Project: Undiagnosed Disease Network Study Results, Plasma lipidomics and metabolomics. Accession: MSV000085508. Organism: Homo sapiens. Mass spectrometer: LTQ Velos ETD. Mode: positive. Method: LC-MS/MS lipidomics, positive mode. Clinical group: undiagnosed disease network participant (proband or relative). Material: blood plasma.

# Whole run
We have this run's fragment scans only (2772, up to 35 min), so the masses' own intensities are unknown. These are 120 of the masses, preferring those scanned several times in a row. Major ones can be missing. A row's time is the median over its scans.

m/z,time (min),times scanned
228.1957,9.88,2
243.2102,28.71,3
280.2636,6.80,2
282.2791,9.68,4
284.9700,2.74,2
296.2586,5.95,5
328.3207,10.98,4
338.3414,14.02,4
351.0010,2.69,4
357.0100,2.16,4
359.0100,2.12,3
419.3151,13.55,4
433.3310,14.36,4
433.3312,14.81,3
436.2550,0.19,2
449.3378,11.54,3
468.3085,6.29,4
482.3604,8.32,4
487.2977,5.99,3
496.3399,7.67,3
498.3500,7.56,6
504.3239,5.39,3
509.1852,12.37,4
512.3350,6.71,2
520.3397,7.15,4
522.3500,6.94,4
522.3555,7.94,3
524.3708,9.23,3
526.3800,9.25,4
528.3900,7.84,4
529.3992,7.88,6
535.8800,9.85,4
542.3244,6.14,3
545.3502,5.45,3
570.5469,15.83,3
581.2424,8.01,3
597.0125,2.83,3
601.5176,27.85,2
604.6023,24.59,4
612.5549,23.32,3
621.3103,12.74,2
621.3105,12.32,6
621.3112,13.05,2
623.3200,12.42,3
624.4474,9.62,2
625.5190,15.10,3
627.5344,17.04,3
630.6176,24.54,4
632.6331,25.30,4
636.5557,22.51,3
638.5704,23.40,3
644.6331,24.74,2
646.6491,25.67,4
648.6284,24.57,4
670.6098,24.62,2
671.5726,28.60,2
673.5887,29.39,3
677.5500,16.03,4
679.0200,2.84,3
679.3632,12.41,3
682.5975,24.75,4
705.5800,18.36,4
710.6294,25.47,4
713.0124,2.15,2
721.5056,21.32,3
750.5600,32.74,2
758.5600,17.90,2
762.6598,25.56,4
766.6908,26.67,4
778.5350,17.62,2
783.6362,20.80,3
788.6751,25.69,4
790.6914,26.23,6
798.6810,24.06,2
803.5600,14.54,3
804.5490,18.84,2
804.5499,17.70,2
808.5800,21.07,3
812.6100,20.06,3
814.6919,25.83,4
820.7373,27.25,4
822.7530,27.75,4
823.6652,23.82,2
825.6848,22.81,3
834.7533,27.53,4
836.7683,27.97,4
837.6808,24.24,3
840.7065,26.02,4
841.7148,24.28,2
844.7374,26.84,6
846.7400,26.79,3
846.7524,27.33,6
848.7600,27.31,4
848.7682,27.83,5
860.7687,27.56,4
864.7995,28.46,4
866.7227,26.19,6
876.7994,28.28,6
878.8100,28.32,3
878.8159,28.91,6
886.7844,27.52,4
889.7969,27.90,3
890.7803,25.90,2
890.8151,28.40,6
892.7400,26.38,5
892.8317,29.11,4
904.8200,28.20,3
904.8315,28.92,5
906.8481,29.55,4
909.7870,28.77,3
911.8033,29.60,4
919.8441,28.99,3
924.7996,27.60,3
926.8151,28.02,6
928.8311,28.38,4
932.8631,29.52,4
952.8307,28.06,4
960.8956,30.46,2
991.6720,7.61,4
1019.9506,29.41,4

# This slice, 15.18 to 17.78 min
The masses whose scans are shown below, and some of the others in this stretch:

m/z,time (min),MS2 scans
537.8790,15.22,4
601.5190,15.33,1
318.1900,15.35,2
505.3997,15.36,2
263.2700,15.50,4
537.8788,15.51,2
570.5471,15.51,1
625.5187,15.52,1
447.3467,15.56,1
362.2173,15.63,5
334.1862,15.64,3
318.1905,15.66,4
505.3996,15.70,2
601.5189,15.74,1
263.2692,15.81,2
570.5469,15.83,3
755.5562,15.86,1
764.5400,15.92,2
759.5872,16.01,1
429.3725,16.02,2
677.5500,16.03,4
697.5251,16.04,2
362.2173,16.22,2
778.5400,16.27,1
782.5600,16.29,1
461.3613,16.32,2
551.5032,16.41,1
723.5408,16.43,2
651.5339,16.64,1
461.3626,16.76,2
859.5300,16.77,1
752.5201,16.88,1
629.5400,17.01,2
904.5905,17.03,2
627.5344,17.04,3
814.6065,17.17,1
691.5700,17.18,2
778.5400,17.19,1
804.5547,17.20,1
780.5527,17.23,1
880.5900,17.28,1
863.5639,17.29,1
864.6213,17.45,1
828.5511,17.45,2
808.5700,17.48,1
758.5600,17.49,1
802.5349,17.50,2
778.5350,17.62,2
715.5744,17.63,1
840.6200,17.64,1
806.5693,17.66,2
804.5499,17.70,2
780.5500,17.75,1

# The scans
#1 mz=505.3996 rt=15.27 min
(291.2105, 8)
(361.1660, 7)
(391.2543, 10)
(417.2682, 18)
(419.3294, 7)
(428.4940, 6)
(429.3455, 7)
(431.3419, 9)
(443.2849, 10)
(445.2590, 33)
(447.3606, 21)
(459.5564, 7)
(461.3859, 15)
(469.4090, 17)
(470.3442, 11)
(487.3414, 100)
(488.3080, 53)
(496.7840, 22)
Best ion formula, uncertain: C30H53N2O4+. A better scan would help confirm this.

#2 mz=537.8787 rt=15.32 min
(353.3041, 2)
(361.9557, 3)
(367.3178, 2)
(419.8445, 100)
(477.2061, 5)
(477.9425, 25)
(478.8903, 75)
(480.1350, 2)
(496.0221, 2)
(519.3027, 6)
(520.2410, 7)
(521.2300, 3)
Likely inorganic or metal-containing ion. (p = 0.80)

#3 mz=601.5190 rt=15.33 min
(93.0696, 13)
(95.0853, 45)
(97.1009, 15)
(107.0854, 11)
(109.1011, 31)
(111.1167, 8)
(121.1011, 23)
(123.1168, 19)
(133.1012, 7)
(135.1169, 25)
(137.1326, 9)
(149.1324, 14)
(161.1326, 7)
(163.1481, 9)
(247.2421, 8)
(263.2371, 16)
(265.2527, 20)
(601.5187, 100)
Ion C39H69O4+, likely [M+H-H2O]+ of C39H70O5; structure open. (p = 0.84).
Annotated peaks:
93.0696 C7H9+
95.0853 C7H11+
97.1009 C7H13+
107.0854 C8H11+
109.1011 C8H13+
111.1167 C8H15+
121.1011 C9H13+
123.1168 C9H15+
133.1012 C10H13+
135.1169 C10H15+
137.1326 C10H17+
149.1324 C11H17+
161.1326 C12H17+
163.1481 C12H19+
247.2421 C18H31+
263.2371 C18H31O+
265.2527 C18H33O+
601.5187 C39H69O4+ precursor

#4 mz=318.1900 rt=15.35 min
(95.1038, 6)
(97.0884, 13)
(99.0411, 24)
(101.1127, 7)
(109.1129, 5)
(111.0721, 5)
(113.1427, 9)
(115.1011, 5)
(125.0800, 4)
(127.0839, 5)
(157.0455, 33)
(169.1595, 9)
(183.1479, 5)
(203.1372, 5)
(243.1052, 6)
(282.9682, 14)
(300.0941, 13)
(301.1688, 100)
Best ion formula, uncertain: C15H28NO6+. A better scan would help confirm this. Some main peaks are unassigned, so the spectrum may be mixed.

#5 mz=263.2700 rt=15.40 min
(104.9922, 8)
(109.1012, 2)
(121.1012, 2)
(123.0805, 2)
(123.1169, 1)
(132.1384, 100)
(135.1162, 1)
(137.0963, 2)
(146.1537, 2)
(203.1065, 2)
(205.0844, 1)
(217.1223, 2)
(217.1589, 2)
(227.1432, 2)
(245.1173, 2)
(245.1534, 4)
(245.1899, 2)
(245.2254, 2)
Best ion formula, uncertain: C14H35N2O2+. (p = 0.74).
Annotated peaks:
132.1384 C7H18NO+

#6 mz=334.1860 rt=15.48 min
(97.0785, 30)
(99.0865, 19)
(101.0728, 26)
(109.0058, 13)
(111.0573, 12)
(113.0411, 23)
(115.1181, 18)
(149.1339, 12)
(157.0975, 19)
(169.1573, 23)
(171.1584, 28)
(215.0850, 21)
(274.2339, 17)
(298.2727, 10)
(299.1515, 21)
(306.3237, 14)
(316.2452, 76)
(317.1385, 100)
Best ion formula, uncertain: C15H28NO7+. A better scan would help confirm this.

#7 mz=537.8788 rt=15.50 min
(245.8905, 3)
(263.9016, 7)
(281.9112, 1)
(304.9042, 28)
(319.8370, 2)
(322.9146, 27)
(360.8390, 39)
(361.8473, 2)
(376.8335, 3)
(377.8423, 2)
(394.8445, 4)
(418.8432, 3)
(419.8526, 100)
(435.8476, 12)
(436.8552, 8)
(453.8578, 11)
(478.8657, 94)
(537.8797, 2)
Likely inorganic or metal-containing ion. (p = 0.80)

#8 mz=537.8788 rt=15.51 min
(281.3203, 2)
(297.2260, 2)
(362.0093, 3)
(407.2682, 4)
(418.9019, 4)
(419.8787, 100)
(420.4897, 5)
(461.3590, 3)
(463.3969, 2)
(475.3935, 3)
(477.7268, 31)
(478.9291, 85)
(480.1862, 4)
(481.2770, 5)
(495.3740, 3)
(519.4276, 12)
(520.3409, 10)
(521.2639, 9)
Likely inorganic or metal-containing ion. (p = 0.80)

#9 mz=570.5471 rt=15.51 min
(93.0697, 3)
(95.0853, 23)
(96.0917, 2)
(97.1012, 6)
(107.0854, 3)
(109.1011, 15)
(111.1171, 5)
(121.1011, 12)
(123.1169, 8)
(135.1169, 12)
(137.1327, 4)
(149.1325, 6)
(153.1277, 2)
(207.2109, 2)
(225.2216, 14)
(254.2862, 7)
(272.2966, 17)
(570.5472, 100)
Low-mass fragments fit 153.1277 C10H17O+, 149.1325 C11H17+, 137.1327 C10H17+, 135.1169 C10H15+, 123.1169 C9H15+, 121.1011 C9H13+, 111.1171 C8H15+, 109.1011 C8H13+, 107.0854 C8H11+, 97.1012 C7H13+, 95.0853 C7H11+, 93.0697 C7H9+.

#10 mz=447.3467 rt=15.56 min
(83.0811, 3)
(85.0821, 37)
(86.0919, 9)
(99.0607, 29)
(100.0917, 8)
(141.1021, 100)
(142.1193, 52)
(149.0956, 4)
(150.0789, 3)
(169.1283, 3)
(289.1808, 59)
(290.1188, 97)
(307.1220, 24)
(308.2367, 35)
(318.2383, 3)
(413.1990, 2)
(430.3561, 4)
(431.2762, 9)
Best ion formula, uncertain: C28H47O4+. Some main peaks are unassigned, so the spectrum may be mixed.

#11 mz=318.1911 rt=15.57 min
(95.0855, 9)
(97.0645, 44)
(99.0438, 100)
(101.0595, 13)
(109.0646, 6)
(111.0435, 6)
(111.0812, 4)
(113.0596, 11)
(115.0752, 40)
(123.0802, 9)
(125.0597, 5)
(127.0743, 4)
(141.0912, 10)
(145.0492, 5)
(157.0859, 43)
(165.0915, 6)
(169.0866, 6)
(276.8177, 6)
Ion C15H28NO6+, likely [M+NH4]+ of C15H24O6; structure open. (p = 0.87).
Candidates for C15H24O6 [M+NH4]+, with the chance of each:
CC=COC1C(C2COC(C)(C)O2)OC2OC(C)(C)OC21 11%
other 89%
Annotated peaks:
95.0855 C7H11+
97.0645 C6H9O+
99.0438 C5H7O2+
101.0595 C5H9O2+
109.0646 C7H9O+
111.0435 C6H7O2+
111.0812 C7H11O+
113.0596 C6H9O2+
115.0752 C6H11O2+
123.0802 C8H11O+
125.0597 C7H9O2+
141.0912 C8H13O2+
145.0492 C6H9O4+
157.0859 C8H13O3+
165.0915 C10H13O2+
169.0866 C9H13O3+

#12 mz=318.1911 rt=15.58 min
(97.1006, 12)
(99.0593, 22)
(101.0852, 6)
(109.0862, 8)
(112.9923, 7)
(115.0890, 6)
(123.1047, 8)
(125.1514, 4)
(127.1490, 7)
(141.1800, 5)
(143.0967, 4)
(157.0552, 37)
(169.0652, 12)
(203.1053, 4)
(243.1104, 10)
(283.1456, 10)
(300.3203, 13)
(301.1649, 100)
Ion C15H28NO6+, likely [M+NH4]+ of C15H24O6; structure open. A better scan would help confirm this. (p = 0.84).
Candidates for C15H24O6 [M+NH4]+, with the chance of each:
CC=COC1C(C2COC(C)(C)O2)OC2OC(C)(C)OC21 10%
other 90%
Annotated peaks:
97.1006 C7H13+
127.1490 C9H19+
169.0652 C12H9O+
301.1649 C15H25O6+

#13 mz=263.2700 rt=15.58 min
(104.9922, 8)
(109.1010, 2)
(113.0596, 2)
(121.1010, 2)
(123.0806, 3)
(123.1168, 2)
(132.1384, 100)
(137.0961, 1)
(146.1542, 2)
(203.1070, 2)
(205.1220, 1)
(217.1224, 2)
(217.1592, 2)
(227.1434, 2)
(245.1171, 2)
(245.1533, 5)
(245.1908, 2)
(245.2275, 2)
Best ion formula, uncertain: C14H35N2O2+. (p = 0.74).
Annotated peaks:
132.1384 C7H18NO+

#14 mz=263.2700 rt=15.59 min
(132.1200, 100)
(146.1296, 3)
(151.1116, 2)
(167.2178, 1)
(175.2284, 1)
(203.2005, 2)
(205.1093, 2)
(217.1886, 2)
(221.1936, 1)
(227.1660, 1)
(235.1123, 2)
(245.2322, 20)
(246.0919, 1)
Best ion formula, uncertain: C14H35N2O2+. A better scan would help confirm this. Some main peaks are unassigned, so the spectrum may be mixed.

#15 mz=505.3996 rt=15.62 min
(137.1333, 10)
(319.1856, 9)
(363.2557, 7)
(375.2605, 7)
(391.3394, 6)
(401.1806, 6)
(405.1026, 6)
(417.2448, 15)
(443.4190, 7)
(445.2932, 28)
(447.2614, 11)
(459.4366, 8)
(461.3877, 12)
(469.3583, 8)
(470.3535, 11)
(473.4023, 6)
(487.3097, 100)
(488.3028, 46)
Best ion formula, uncertain: C30H53N2O4+. A better scan would help confirm this.

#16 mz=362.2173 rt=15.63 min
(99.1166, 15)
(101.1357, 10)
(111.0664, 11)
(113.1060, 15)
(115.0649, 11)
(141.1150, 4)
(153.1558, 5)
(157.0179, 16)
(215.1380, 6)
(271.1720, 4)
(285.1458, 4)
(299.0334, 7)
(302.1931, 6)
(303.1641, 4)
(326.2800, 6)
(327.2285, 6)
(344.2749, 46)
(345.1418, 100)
The ion is C17H32NO7+. A better scan would help confirm this.

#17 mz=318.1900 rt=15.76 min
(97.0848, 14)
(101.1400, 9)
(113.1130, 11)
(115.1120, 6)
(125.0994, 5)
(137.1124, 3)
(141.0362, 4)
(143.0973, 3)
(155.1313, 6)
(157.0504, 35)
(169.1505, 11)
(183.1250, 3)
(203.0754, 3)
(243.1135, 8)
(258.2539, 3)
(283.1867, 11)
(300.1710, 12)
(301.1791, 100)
The ion is C15H28NO6+. A better scan would help confirm this. Some main peaks are unassigned, so the spectrum may be mixed.

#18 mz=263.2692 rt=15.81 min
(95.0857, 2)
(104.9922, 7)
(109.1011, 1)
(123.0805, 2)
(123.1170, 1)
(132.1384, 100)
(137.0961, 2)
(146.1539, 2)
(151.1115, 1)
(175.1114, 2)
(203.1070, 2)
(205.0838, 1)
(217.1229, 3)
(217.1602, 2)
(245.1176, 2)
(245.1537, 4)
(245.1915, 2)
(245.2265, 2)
Best ion formula, uncertain: C14H35N2O2+. (p = 0.74).
Annotated peaks:
132.1384 C7H18NO+

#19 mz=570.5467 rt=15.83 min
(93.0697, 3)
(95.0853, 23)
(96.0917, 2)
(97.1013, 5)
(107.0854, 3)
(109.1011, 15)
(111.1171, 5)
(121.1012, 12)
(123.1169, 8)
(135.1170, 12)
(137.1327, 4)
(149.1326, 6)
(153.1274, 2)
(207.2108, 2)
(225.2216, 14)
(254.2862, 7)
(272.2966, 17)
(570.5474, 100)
Low-mass fragments fit 153.1274 C10H17O+, 149.1326 C11H17+, 137.1327 C10H17+, 135.1170 C10H15+, 123.1169 C9H15+, 121.1012 C9H13+, 111.1171 C8H15+, 109.1011 C8H13+, 107.0854 C8H11+, 97.1013 C7H13+, 95.0853 C7H11+, 93.0697 C7H9+.

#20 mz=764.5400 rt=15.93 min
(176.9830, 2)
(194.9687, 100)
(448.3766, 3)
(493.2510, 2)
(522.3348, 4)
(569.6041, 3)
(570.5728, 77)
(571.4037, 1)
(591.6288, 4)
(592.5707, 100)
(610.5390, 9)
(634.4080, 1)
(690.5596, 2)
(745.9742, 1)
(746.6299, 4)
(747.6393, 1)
Best ion formula, uncertain: C40H79NO10P+. A better scan would help confirm this. (p = 0.67).
Annotated peaks:
194.9687 C4H4O7P+
610.5390 C37H72NO5+

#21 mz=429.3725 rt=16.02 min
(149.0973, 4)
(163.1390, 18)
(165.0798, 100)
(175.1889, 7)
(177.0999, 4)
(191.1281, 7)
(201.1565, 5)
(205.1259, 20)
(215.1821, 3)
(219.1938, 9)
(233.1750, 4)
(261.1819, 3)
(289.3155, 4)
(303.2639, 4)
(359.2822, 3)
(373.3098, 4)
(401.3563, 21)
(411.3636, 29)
Best ion formula, uncertain: C29H49O2+. Some main peaks are unassigned, so the spectrum may be mixed.

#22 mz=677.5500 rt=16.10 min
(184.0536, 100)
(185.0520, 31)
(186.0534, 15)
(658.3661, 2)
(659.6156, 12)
Likely inorganic or metal-containing ion. A better scan would help confirm this. (p = 0.78)

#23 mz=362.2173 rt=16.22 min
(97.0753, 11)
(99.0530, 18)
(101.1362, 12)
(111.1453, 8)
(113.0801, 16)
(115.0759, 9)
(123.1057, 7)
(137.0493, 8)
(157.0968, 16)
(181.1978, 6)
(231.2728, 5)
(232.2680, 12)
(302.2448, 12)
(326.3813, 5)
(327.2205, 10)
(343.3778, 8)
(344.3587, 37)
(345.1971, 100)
The ion is C17H32NO7+. A better scan would help confirm this.

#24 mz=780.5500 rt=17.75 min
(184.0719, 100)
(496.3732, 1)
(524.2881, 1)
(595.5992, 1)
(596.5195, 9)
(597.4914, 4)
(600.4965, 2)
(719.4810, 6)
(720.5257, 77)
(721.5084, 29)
Lipid: PC 36:5 (C44H78NO8P, [M+H]+).

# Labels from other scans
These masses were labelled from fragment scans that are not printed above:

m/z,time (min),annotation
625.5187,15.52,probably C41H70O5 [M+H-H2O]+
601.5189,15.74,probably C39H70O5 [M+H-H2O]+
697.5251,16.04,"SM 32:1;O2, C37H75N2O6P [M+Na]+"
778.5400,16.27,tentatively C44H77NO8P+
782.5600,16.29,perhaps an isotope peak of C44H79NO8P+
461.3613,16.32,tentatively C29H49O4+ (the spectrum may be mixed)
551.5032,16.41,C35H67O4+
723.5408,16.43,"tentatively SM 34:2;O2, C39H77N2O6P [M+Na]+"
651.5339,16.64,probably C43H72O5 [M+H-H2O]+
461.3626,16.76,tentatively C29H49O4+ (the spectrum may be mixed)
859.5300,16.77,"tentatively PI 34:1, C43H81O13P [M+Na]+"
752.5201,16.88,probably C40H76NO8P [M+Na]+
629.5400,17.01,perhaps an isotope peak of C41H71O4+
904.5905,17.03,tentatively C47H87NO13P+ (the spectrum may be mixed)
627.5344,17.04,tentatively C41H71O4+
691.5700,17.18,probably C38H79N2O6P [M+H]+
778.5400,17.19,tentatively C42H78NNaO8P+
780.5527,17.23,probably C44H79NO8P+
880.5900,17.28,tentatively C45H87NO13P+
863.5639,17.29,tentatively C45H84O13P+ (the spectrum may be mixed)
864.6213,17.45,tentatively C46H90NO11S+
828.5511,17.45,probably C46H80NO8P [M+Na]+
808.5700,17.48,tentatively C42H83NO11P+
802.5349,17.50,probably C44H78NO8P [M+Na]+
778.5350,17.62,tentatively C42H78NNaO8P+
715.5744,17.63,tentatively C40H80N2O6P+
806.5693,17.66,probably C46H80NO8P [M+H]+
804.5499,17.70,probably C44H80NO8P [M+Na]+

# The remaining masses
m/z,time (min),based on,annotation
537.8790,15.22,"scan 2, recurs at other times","probably an inorganic or metal-containing ion (perhaps background, or a peak's tail)"
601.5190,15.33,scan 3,probably C39H70O5 [M+H-H2O]+
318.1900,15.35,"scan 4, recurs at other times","tentatively C15H28NO6+ (the spectrum may be mixed) (perhaps background, or a peak's tail)"
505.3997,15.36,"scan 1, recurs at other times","tentatively C30H53N2O4+ (perhaps background, or a peak's tail)"
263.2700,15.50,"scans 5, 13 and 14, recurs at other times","tentatively C14H35N2O2+ (perhaps background, or a peak's tail)"
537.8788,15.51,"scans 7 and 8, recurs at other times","probably an inorganic or metal-containing ion (perhaps background, or a peak's tail)"
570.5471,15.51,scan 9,not assigned
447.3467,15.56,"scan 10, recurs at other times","tentatively C28H47O4+ (the spectrum may be mixed) (perhaps background, or a peak's tail)"
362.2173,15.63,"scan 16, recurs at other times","probably C17H32NO7+ (perhaps background, or a peak's tail)"
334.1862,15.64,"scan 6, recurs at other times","tentatively C15H28NO7+ (perhaps background, or a peak's tail)"
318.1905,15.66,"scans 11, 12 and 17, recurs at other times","probably C15H24O6 [M+NH4]+ (perhaps background, or a peak's tail)"
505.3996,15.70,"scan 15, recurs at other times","tentatively C30H53N2O4+ (perhaps background, or a peak's tail)"
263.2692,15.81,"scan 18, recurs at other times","tentatively C14H35N2O2+ (perhaps background, or a peak's tail)"
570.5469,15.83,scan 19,not assigned
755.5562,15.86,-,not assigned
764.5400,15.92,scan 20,tentatively C40H79NO10P+
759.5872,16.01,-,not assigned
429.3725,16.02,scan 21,tentatively C29H49O2+ (the spectrum may be mixed)
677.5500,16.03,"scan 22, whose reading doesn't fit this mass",not assigned
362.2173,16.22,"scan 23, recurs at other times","probably C17H32NO7+ (perhaps background, or a peak's tail)"
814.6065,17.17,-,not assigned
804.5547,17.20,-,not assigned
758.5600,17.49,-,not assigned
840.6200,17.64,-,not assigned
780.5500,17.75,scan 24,"PC 36:5, C44H78NO8P [M+H]+"